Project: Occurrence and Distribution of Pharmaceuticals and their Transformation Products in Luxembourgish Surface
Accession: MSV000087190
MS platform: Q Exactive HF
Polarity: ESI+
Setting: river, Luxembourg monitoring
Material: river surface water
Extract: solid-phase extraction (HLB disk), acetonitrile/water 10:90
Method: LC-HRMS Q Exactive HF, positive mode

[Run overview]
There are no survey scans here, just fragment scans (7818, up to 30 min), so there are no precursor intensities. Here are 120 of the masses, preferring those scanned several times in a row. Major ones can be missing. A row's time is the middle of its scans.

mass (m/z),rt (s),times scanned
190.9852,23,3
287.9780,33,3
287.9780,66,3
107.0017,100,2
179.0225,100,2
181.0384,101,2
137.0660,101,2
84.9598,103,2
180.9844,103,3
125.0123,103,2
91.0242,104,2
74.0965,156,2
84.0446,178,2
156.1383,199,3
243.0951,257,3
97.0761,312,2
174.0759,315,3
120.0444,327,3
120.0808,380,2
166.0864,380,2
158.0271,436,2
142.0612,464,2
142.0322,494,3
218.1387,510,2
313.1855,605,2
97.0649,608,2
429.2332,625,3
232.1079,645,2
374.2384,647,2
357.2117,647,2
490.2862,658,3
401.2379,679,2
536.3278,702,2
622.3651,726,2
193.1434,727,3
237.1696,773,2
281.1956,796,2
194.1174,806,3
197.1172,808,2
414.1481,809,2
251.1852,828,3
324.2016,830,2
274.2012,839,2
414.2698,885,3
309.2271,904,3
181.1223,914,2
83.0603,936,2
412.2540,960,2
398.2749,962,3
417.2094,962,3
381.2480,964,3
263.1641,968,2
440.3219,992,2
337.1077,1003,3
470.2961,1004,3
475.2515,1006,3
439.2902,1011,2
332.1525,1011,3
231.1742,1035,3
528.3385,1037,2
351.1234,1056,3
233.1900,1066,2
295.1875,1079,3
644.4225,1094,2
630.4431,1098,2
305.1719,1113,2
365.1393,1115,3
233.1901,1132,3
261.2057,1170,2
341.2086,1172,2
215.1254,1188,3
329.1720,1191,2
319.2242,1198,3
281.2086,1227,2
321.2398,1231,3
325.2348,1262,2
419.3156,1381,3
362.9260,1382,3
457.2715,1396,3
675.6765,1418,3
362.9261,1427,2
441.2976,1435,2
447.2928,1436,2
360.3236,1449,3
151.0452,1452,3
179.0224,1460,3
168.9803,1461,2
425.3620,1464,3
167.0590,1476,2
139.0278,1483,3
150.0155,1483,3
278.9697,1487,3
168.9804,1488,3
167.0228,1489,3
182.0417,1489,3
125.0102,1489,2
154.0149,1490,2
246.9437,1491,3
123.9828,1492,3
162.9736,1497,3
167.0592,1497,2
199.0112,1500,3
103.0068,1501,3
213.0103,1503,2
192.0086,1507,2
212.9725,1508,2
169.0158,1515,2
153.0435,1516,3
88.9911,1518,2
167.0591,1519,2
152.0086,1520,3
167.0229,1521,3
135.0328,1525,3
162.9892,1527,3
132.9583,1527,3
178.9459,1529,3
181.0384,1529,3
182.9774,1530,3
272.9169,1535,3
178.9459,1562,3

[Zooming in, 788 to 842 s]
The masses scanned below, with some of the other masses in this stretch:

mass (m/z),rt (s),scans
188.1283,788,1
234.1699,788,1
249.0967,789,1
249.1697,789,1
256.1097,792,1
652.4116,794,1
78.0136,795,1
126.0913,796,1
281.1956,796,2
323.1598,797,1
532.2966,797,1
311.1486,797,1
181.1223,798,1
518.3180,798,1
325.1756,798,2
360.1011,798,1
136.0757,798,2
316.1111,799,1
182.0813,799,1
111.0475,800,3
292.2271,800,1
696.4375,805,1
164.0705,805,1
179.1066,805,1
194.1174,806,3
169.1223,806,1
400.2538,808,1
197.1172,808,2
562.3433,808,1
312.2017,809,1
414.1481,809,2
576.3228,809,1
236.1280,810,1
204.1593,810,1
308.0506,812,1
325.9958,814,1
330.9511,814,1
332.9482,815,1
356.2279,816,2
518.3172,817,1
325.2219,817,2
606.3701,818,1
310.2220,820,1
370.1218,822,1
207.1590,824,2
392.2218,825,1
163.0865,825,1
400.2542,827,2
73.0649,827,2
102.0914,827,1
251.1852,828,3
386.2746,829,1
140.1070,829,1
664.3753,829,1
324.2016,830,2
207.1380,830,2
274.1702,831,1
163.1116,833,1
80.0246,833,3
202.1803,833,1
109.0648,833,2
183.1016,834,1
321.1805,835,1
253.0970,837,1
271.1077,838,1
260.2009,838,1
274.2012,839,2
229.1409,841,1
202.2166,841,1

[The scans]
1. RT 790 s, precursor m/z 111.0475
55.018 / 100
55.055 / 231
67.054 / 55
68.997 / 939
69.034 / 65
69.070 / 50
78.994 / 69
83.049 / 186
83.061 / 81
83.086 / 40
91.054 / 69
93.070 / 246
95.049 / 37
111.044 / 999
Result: No formula scored well. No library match.

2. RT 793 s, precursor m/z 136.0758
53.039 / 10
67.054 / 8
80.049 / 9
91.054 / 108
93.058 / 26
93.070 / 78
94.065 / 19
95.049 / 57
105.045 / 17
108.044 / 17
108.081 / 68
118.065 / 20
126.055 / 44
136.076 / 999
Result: The ion is C8H10NO+. Confidence 1.00.
Annotated peaks: 136.076 precursor; 118.065 C8H8N+ (H2O lost); 108.081 C7H10N+ (CO lost); 108.044 C6H6NO+ (C2H4 lost); 95.049 C6H7O+ (C2H3N lost); 94.065 C6H8N+ (C2H2O lost); 93.070 C7H9+ (HNCO lost); 91.054 C7H7+ (CH3NO lost); 80.049 C5H6N+ (C3H4O lost); 67.054 C5H7+ (C3H3NO lost); 53.039 C4H5+ (C4H5NO lost)

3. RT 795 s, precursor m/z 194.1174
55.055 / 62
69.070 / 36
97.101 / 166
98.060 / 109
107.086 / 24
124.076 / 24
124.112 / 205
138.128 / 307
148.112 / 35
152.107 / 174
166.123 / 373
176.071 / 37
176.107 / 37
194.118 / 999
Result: The ion is C11H16NO2+. Confidence 0.92.
Annotated peaks: 194.118 precursor; 176.107 C11H14NO+ (H2O lost); 166.123 C10H16NO+ (CO lost); 152.107 C9H14NO+ (C2H2O lost); 148.112 C10H14N+ (CH2O2 lost); 138.128 C9H16N+ (C2O2 lost); 124.112 C8H14N+ (C3H2O2 lost); 124.076 C7H10NO+ (C4H6O lost); 107.086 C8H11+ (C3H5NO2 lost); 98.060 C5H8NO+ (C6H8O lost); 97.101 C7H13+ (C4H3NO2 lost); 69.070 C5H9+; 55.055 C4H7+

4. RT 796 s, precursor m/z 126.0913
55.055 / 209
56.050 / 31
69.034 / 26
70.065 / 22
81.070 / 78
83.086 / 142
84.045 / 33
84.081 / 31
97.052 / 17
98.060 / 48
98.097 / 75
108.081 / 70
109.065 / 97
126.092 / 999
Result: The ion is C7H12NO+. Confidence 1.00.
Annotated peaks: 126.092 precursor; 109.065 C7H9O+ (NH3 lost); 108.081 C7H10N+ (H2O lost); 98.097 C6H12N+ (CO lost); 98.060 C5H8NO+ (C2H4 lost); 84.081 C5H10N+ (C2H2O lost); 84.045 C4H6NO+ (C3H6 lost); 83.086 C6H11+ (HNCO lost); 81.070 C6H9+ (CH3NO lost); 70.065 C4H8N+ (C3H4O lost); 69.034 C4H5O+ (C3H7N lost); 56.050 C3H6N+ (C4H6O lost); 55.055 C4H7+ (C3H5NO lost)

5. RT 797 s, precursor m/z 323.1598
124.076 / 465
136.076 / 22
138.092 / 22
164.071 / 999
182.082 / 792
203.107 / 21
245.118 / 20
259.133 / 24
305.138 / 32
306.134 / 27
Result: Best ion formula, uncertain: C16H23N2O5+. Confidence 0.51.
Annotated peaks: 182.082 C9H12NO3+; 164.071 C9H10NO2+; 124.076 C7H10NO+

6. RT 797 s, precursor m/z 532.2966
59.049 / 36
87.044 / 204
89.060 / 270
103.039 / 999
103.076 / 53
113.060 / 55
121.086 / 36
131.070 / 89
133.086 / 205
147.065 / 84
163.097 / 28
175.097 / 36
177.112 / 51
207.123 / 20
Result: C22H46NO13+; most likely C22H42O13 as [M+NH4]+. No structure assigned. Confidence 0.98.
Candidates for C22H42O13 [M+NH4]+, with the chance of each: COC(=O)CCOCCOCCOCCOCCOCCOCCOCCOCCOCC(=O)O, p=26%; O=CCOCCOCCOCCOCCOCCOCCOCCOCCOCCOCC(=O)O, p=14%; CC(=O)OCCOCCOCCOCCOCCOCCOCCOCCOCCOCC(=O)O, p=9%; something else, p=51%
Annotated peaks: 177.112 C8H17O4+; 147.065 C6H11O4+; 133.086 C6H13O3+; 131.070 C6H11O3+; 113.060 C6H9O2+; 103.076 C5H11O2+; 103.039 C4H7O3+; 89.060 C4H9O2+; 87.044 C4H7O2+

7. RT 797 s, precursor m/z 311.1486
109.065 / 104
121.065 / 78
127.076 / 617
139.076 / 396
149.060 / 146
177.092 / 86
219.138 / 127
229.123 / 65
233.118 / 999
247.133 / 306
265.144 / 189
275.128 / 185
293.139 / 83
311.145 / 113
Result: C16H23O6+; most likely C16H22O6 as [M+H]+. No structure assigned. Confidence 0.91.
Annotated peaks: 293.139 C16H21O5+ (H2O lost); 275.128 C16H19O4+ (2 H2O lost); 265.144 C15H21O4+ (CH2O2 lost); 247.133 C15H19O3+ (CH2O2 + H2O lost); 233.118 C14H17O3+ (C2H6O3 lost); 229.123 C15H17O2+; 219.138 C14H19O2+ (C2H4O4 lost); 177.092 C11H13O2+; 149.060 C9H9O2+; 139.076 C8H11O2+; 127.076 C7H11O2+; 121.065 C8H9O+; 109.065 C7H9O+

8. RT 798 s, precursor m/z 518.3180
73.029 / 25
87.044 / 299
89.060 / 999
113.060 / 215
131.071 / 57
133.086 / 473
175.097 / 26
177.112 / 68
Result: C22H48NO12+; most likely C22H44O12 as [M+NH4]+. No structure assigned. Confidence 0.96.
Candidates, with the chance of each: COC(=O)CCOCCOCCOCCOCCOCCOCCOCCOCCOCCO as [M+NH4]+, p=10%; OCCOCCOCCOCCOCCOC=COCCOCCOCCOCCOCCO as [M+NH4]+ (in silico), p=7%; NOCCOCCOCCOCCOCCOCCOCCOCCOCCOCCOCCO as [M+H]+, p=3%; something else, p=80%
Annotated peaks: 177.112 C8H17O4+; 133.086 C6H13O3+; 131.071 C6H11O3+; 113.060 C6H9O2+; 89.060 C4H9O2+; 87.044 C4H7O2+

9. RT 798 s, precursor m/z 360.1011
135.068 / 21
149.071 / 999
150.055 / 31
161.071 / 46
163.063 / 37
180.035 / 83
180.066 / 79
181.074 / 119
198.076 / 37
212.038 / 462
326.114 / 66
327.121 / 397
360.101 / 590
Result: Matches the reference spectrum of Omeprazole sulfide 5-carboxylic acid. Formula C17H17N3O4S, ion [M+H]+, structure COc1ccc2[nH]c(SCc3ncc(C(=O)O)c(OC)c3C)nc2c1.
Annotated peaks: 360.101 precursor; 327.121 C17H17N3O4+•; 326.114 C17H16N3O4+ (H2S lost); 212.038 C9H10NO3S+; 181.074 C9H11NO3+•; 180.066 C9H10NO3+; 161.071 C9H9N2O+; 149.071 C8H9N2O+

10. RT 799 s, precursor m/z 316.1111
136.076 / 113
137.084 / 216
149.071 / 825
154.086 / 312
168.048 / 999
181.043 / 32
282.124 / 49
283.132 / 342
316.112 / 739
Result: Neutral formula C16H17N3O2S ([M+H]+); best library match Omeprazole 4-desmethylthioether, SMILES COc1ccc2[nH]c(SCc3ncc(C)c(O)c3C)nc2c1. No standard was run, so an isomer is possible.
Annotated peaks: 316.112 precursor; 283.132 C16H17N3O2+•; 282.124 C16H16N3O2+ (H2S lost); 168.048 C8H10NOS+; 149.071 C8H9N2O+; 137.084 C8H11NO+•; 136.076 C8H10NO+

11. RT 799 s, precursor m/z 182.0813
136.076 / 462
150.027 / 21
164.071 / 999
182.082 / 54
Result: The ion is C9H12NO3+. Confidence 1.00.
Annotated peaks: 182.082 precursor; 164.071 C9H10NO2+ (H2O lost); 136.076 C8H10NO+ (CH2O2 lost)

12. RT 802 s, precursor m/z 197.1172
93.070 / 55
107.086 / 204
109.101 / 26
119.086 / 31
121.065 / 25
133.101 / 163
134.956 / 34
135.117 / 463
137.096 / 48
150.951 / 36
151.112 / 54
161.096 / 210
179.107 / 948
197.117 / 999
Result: [M+H]+ of Loliolide (C11H16O3); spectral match. CC1(C)CC(O)CC2(C)OC(=O)C=C12 No standard was run, so an isomer is possible.
Annotated peaks: 197.117 precursor; 179.107 C11H15O2+ (H2O lost); 161.096 C11H13O+ (2 H2O lost); 151.112 C10H15O+ (CH2O2 lost); 137.096 C9H13O+ (C2H4O2 lost); 135.117 C10H15+ (CH2O3 lost); 133.101 C10H13+ (CH2O2 + H2O lost); 121.065 C8H9O+ (C3H8O2 lost); 119.086 C9H11+ (C2H6O3 lost); 109.101 C8H13+ (C3H4O3 lost); 107.086 C8H11+ (C3H6O3 lost); 93.070 C7H9+

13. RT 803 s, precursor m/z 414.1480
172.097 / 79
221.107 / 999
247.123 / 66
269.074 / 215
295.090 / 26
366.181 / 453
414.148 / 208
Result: C21H24N3O4S+; most likely C21H23N3O4S as [M+H]+. No structure assigned. Confidence 0.98.
Candidates for C21H23N3O4S [M+H]+, with the chance of each: O=C(O)COCCN1CCN(C2=Nc3ccccc3S(=O)c3ccccc32)CC1 (in silico), p=20%; something else, p=80%
Annotated peaks: 414.148 precursor; 366.181 C21H24N3O3+ (OS lost); 269.074 C15H13N2OS+; 247.123 C17H15N2+; 221.107 C15H13N2+; 172.097 C8H14NO3+

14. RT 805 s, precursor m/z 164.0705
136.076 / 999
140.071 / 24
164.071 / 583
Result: The ion is C9H10NO2+. Confidence 0.99.
Annotated peaks: 164.071 precursor; 136.076 C8H10NO+ (CO lost)

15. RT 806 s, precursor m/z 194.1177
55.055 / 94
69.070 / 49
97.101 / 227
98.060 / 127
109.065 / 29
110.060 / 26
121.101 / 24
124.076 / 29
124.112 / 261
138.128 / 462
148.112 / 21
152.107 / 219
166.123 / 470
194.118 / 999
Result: The ion is C11H16NO2+. Confidence 0.92.
Annotated peaks: 194.118 precursor; 166.123 C10H16NO+ (CO lost); 152.107 C9H14NO+ (C2H2O lost); 148.112 C10H14N+ (CH2O2 lost); 138.128 C9H16N+ (C2O2 lost); 124.112 C8H14N+ (C3H2O2 lost); 124.076 C7H10NO+ (C4H6O lost); 121.101 C9H13+ (C2H3NO2 lost); 110.060 C6H8NO+ (C5H8O lost); 109.065 C7H9O+ (C4H7NO lost); 98.060 C5H8NO+ (C6H8O lost); 97.101 C7H13+ (C4H3NO2 lost); 69.070 C5H9+; 55.055 C4H7+

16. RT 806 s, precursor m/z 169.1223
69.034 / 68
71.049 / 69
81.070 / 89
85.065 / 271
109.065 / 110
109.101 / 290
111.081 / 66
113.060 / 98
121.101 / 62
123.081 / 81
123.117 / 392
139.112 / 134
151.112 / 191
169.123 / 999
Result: The ion is C10H17O2+. Confidence 1.00.
Annotated peaks: 169.123 precursor; 151.112 C10H15O+ (H2O lost); 139.112 C9H15O+ (CH2O lost); 123.117 C9H15+ (CH2O2 lost); 123.081 C8H11O+ (C2H6O lost); 121.101 C9H13+ (CH4O2 lost); 113.060 C6H9O2+ (C4H8 lost); 111.081 C7H11O+ (C3H6O lost); 109.101 C8H13+ (C2H4O2 lost); 109.065 C7H9O+ (C3H8O lost); 85.065 C5H9O+ (C5H8O lost); 81.070 C6H9+ (C4H8O2 lost); 71.049 C4H7O+ (C6H10O lost); 69.034 C4H5O+

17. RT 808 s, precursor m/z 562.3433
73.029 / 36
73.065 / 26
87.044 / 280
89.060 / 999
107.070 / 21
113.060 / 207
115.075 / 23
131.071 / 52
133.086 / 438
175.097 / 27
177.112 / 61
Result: C24H52NO13+; most likely C24H48O13 as [M+NH4]+. No structure assigned. Confidence 0.94.
Candidates for C24H48O13 [M+NH4]+, with the chance of each: COC(=O)CCOCCOCCOCCOCCOCCOCCOCCOCCOCCOCCO, p=40%; O=C(O)CCCOCCOCCOCCOCCOCCOCCOCCOCCOCCOCCO (in silico), p=4%; something else, p=56%
Annotated peaks: 177.112 C8H17O4+; 133.086 C6H13O3+; 131.071 C6H11O3+; 113.060 C6H9O2+; 89.060 C4H9O2+; 87.044 C4H7O2+

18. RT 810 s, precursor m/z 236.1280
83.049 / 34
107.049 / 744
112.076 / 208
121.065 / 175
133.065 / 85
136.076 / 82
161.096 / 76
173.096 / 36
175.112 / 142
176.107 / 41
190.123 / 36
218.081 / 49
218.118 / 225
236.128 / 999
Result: C13H18NO3+; most likely C13H17NO3 as [M+H]+. No structure assigned. Confidence 0.85.
Candidates for C13H17NO3 [M+H]+, with the chance of each: CC1(C)C(Cc2ccc(O)cc2)NC(=O)C1O (in silico), p=10%; something else, p=90%
Annotated peaks: 236.128 precursor; 218.118 C13H16NO2+ (H2O lost); 190.123 C12H16NO+ (CH2O2 lost); 176.107 C11H14NO+ (C2H4O2 lost); 175.112 C12H15O+ (CH3NO2 lost); 173.096 C12H13O+ (CH5NO2 lost); 161.096 C11H13O+ (C2H5NO2 lost); 136.076 C8H10NO+; 133.065 C9H9O+; 121.065 C8H9O+; 112.076 C6H10NO+; 107.049 C7H7O+; 83.049 C5H7O+

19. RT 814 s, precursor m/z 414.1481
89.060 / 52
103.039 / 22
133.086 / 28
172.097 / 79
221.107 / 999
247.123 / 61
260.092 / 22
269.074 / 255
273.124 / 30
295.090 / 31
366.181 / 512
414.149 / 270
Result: C21H24N3O4S+; most likely C21H23N3O4S as [M+H]+. No structure assigned. Confidence 0.98. Likely class: Benzothiazepines.
Candidates for C21H23N3O4S [M+H]+, with the chance of each: O=C(O)COCCN1CCN(C2=Nc3ccccc3S(=O)c3ccccc32)CC1 (in silico), p=20%; something else, p=80%
Annotated peaks: 414.149 precursor; 366.181 C21H24N3O3+ (OS lost); 269.074 C15H13N2OS+; 247.123 C17H15N2+; 221.107 C15H13N2+; 172.097 C8H14NO3+

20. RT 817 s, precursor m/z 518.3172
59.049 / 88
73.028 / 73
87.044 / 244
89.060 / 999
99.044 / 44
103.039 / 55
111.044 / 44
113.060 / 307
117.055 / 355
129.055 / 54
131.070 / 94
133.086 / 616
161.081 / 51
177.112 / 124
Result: C22H48NO12+; most likely C22H44O12 as [M+NH4]+. No structure assigned. Confidence 0.92.
Candidates, with the chance of each: COC(=O)CCOCCOCCOCCOCCOCCOCCOCCOCCOCCO as [M+NH4]+, p=10%; OCCOCCOCCOCCOCCOC=COCCOCCOCCOCCOCCO as [M+NH4]+ (in silico), p=7%; NOCCOCCOCCOCCOCCOCCOCCOCCOCCOCCOCCO as [M+H]+, p=3%; something else, p=80%
Annotated peaks: 177.112 C8H17O4+; 161.081 C7H13O4+; 133.086 C6H13O3+; 131.070 C6H11O3+; 129.055 C6H9O3+; 117.055 C5H9O3+; 113.060 C6H9O2+; 111.044 C6H7O2+; 103.039 C4H7O3+; 99.044 C5H7O2+; 89.060 C4H9O2+; 87.044 C4H7O2+; 73.028 C3H5O2+; 59.049 C3H7O+

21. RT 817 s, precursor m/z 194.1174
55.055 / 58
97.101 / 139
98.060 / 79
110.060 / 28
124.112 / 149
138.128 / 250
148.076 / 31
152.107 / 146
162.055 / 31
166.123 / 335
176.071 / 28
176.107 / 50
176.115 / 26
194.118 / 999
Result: The ion is C11H16NO2+. Confidence 0.92.
Annotated peaks: 194.118 precursor; 176.107 C11H14NO+ (H2O lost); 166.123 C10H16NO+ (CO lost); 152.107 C9H14NO+ (C2H2O lost); 148.076 C9H10NO+ (C2H6O lost); 138.128 C9H16N+ (C2O2 lost); 124.112 C8H14N+ (C3H2O2 lost); 110.060 C6H8NO+ (C5H8O lost); 98.060 C5H8NO+ (C6H8O lost); 97.101 C7H13+ (C4H3NO2 lost); 55.055 C4H7+

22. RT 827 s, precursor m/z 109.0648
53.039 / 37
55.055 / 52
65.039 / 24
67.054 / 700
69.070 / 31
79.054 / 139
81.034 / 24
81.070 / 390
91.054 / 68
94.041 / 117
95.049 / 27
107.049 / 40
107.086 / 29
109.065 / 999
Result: The ion is C7H9O+. Confidence 1.00.
Annotated peaks: 109.065 precursor; 94.041 C6H6O+•; 91.054 C7H7+ (H2O lost); 81.070 C6H9+ (CO lost); 79.054 C6H7+ (CH2O lost); 67.054 C5H7+ (C2H2O lost); 55.055 C4H7+ (C3H2O lost); 53.039 C4H5+ (C3H4O lost)

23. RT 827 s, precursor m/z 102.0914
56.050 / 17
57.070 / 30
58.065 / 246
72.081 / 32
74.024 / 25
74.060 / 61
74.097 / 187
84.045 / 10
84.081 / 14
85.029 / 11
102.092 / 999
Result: The ion is C5H12NO+. Confidence 1.00.
Annotated peaks: 102.092 precursor; 84.081 C5H10N+ (H2O lost); 74.097 C4H12N+ (CO lost); 74.060 C3H8NO+ (C2H4 lost); 72.081 C4H10N+ (CH2O lost); 58.065 C3H8N+ (C2H4O lost); 57.070 C4H9+ (CH3NO lost); 56.050 C3H6N+ (C2H6O lost)

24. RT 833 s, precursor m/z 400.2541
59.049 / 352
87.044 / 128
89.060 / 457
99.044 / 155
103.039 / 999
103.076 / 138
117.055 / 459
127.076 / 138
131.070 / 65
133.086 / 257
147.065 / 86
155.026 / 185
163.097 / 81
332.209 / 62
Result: C17H38NO9+; most likely C17H34O9 as [M+NH4]+. No structure assigned. Confidence 0.95. Likely class: Carboxylic acids and derivatives.
Candidates for C17H34O9 [M+NH4]+, with the chance of each: CCOCCOCCOCCOCCOCCOCCOCC(=O)OC, p=14%; CCOC(=O)COCCOCCOCCOCCOCCOCCOC, p=12%; something else, p=74%
Annotated peaks: 163.097 C7H15O4+; 147.065 C6H11O4+; 133.086 C6H13O3+; 131.070 C6H11O3+; 127.076 C7H11O2+; 117.055 C5H9O3+; 103.076 C5H11O2+; 103.039 C4H7O3+; 99.044 C5H7O2+; 89.060 C4H9O2+; 87.044 C4H7O2+; 59.049 C3H7O+

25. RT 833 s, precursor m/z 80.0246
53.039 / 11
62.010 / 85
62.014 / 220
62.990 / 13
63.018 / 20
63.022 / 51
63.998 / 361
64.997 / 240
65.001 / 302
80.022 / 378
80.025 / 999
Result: The ion is C2H7OS+. What was isolated is the M+1 isotope of that ion.

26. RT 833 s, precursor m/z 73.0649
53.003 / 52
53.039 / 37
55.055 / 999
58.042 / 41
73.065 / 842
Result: C4H9O+; most likely C4H8O as [M+H]+. No structure assigned. Confidence 0.95.
Candidates for C4H8O [M+H]+, with the chance of each: Butanone, CCC(C)=O, p=47%; 2-methylpropanal, CC(C)C=O, p=11%; something else, p=42%
Annotated peaks: 73.065 precursor; 55.055 C4H7+ (H2O lost)

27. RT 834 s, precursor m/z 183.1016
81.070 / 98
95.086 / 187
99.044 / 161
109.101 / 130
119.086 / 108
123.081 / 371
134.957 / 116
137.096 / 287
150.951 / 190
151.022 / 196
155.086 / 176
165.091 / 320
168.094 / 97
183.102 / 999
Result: Neutral losses: H2O to 165.091, CH2O2 to 137.096, C2H4O2 to 123.081, C2H2O3 to 109.101. Tentative formulas, best first: C10H15O3+, score 0.88. The first would be C10H14O3 as [M+H]+. Under C10H15O3+: assigned product ions: 165.091 C10H13O2+, 137.096 C9H13O+, 123.081 C8H11O+, 119.086 C9H11+, 109.101 C8H13+, 99.044 C5H7O2+, 95.086 C7H11+, 81.070 C6H9+. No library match.

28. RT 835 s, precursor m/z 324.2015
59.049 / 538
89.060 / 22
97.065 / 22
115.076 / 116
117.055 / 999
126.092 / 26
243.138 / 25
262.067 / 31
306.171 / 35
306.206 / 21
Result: C14H30NO7+; most likely C14H26O7 as [M+NH4]+. No structure assigned. Confidence 0.81.
Annotated peaks: 117.055 C5H9O3+; 115.076 C6H11O2+; 59.049 C3H7O+

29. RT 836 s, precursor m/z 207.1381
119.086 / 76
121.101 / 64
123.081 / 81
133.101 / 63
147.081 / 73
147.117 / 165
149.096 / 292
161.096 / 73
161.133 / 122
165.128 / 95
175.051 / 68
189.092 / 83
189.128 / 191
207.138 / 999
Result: The ion is C13H19O2+. Confidence 1.00.
Annotated peaks: 207.138 precursor; 189.128 C13H17O+ (H2O lost); 165.128 C11H17O+ (C2H2O lost); 161.133 C12H17+ (CH2O2 lost); 161.096 C11H13O+ (C2H6O lost); 149.096 C10H13O+ (C3H6O lost); 147.117 C11H15+ (C2H4O2 lost); 147.081 C10H11O+ (C3H8O lost); 133.101 C10H13+ (C3H6O2 lost); 123.081 C8H11O+ (C5H8O lost); 121.101 C9H13+ (C4H6O2 lost); 119.086 C9H11+ (C4H8O2 lost)

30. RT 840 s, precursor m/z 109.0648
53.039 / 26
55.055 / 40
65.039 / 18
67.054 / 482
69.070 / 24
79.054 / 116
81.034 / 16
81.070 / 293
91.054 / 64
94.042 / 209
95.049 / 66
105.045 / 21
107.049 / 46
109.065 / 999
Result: C7H9O+; most likely C7H8O as [M+H]+. No structure assigned. Confidence 0.99.
Annotated peaks: 109.065 precursor; 95.049 C6H7O+ (CH2 lost); 94.042 C6H6O+•; 91.054 C7H7+ (H2O lost); 81.070 C6H9+ (CO lost); 79.054 C6H7+ (CH2O lost); 67.054 C5H7+ (C2H2O lost); 55.055 C4H7+ (C3H2O lost); 53.039 C4H5+ (C3H4O lost)

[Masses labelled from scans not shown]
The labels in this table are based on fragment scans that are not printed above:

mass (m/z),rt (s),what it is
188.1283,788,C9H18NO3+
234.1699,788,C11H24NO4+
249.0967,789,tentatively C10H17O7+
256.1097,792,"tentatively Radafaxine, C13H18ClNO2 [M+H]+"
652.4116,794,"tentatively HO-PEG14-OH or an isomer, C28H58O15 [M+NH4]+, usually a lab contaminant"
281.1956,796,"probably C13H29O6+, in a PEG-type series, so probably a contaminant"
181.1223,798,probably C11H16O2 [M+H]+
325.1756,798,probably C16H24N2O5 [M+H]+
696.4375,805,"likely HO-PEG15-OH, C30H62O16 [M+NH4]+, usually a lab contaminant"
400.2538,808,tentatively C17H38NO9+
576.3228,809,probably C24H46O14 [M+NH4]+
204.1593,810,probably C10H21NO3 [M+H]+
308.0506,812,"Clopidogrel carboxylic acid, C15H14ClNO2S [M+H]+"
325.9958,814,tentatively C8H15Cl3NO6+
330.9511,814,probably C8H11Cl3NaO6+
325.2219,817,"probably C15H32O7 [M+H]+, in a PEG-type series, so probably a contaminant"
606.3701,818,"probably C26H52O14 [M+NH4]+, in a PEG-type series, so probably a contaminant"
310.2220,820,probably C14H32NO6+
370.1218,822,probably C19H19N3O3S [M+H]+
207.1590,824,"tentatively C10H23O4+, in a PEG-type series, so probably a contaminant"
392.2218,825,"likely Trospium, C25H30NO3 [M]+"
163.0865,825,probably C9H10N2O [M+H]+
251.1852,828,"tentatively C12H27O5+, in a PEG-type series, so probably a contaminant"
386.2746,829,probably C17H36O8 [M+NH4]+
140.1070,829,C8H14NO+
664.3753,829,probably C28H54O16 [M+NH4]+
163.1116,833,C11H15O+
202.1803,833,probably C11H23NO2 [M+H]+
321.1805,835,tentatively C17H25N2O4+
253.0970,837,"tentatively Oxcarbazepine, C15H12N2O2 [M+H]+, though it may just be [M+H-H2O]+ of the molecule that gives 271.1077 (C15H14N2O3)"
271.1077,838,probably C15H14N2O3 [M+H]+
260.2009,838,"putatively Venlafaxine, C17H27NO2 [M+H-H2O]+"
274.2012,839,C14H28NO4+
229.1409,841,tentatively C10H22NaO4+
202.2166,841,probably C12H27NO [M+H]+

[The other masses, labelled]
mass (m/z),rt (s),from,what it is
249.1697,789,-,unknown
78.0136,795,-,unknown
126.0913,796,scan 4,C7H12NO+
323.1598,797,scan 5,tentatively C16H23N2O5+
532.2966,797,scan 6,probably C22H42O13 [M+NH4]+
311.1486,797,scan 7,probably C16H22O6 [M+H]+
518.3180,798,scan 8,"probably C22H44O12 [M+NH4]+, in a PEG-type series, so probably a contaminant"
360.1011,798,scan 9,"putatively Omeprazole sulfide 5-carboxylic acid, C17H17N3O4S [M+H]+"
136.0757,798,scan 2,C8H10NO+
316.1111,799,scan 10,"putatively Omeprazole 4-desmethylthioether, C16H17N3O2S [M+H]+"
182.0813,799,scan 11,C9H12NO3+
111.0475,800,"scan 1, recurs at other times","unknown (perhaps background, or a peak's tail)"
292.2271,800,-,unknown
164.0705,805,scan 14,C9H10NO2+
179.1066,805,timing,probably [M+H-H2O]+ of the molecule that gives 197.1172 (putatively Loliolide)
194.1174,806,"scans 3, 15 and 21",C11H16NO2+
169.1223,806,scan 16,C10H17O2+
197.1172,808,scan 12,"putatively Loliolide, C11H16O3 [M+H]+"
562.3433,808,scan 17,"probably C24H48O13 [M+NH4]+, in a PEG-type series, so probably a contaminant"
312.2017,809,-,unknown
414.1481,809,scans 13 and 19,probably C21H23N3O4S [M+H]+
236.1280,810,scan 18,probably C13H17NO3 [M+H]+
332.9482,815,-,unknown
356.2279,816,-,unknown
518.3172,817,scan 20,"probably C22H44O12 [M+NH4]+, in a PEG-type series, so probably a contaminant"
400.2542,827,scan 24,probably C17H34O9 [M+NH4]+
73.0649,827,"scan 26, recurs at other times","probably C4H8O [M+H]+ (perhaps background, or a peak's tail)"
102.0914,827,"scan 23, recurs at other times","C5H12NO+ (perhaps background, or a peak's tail)"
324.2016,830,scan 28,probably C14H26O7 [M+NH4]+
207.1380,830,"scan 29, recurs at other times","C13H19O2+ (perhaps background, or a peak's tail)"
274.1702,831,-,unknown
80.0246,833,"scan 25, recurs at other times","perhaps an isotope peak of C2H7OS+ (perhaps background, or a peak's tail)"
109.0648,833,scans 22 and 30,probably C7H8O [M+H]+
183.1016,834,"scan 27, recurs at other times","unknown (perhaps background, or a peak's tail)"

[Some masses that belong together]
- At 808 s, 2 masses probably come from one molecule, putatively Loliolide (C11H16O3): 197.1172 [M+H]+ and 179.1066 [M+H-H2O]+.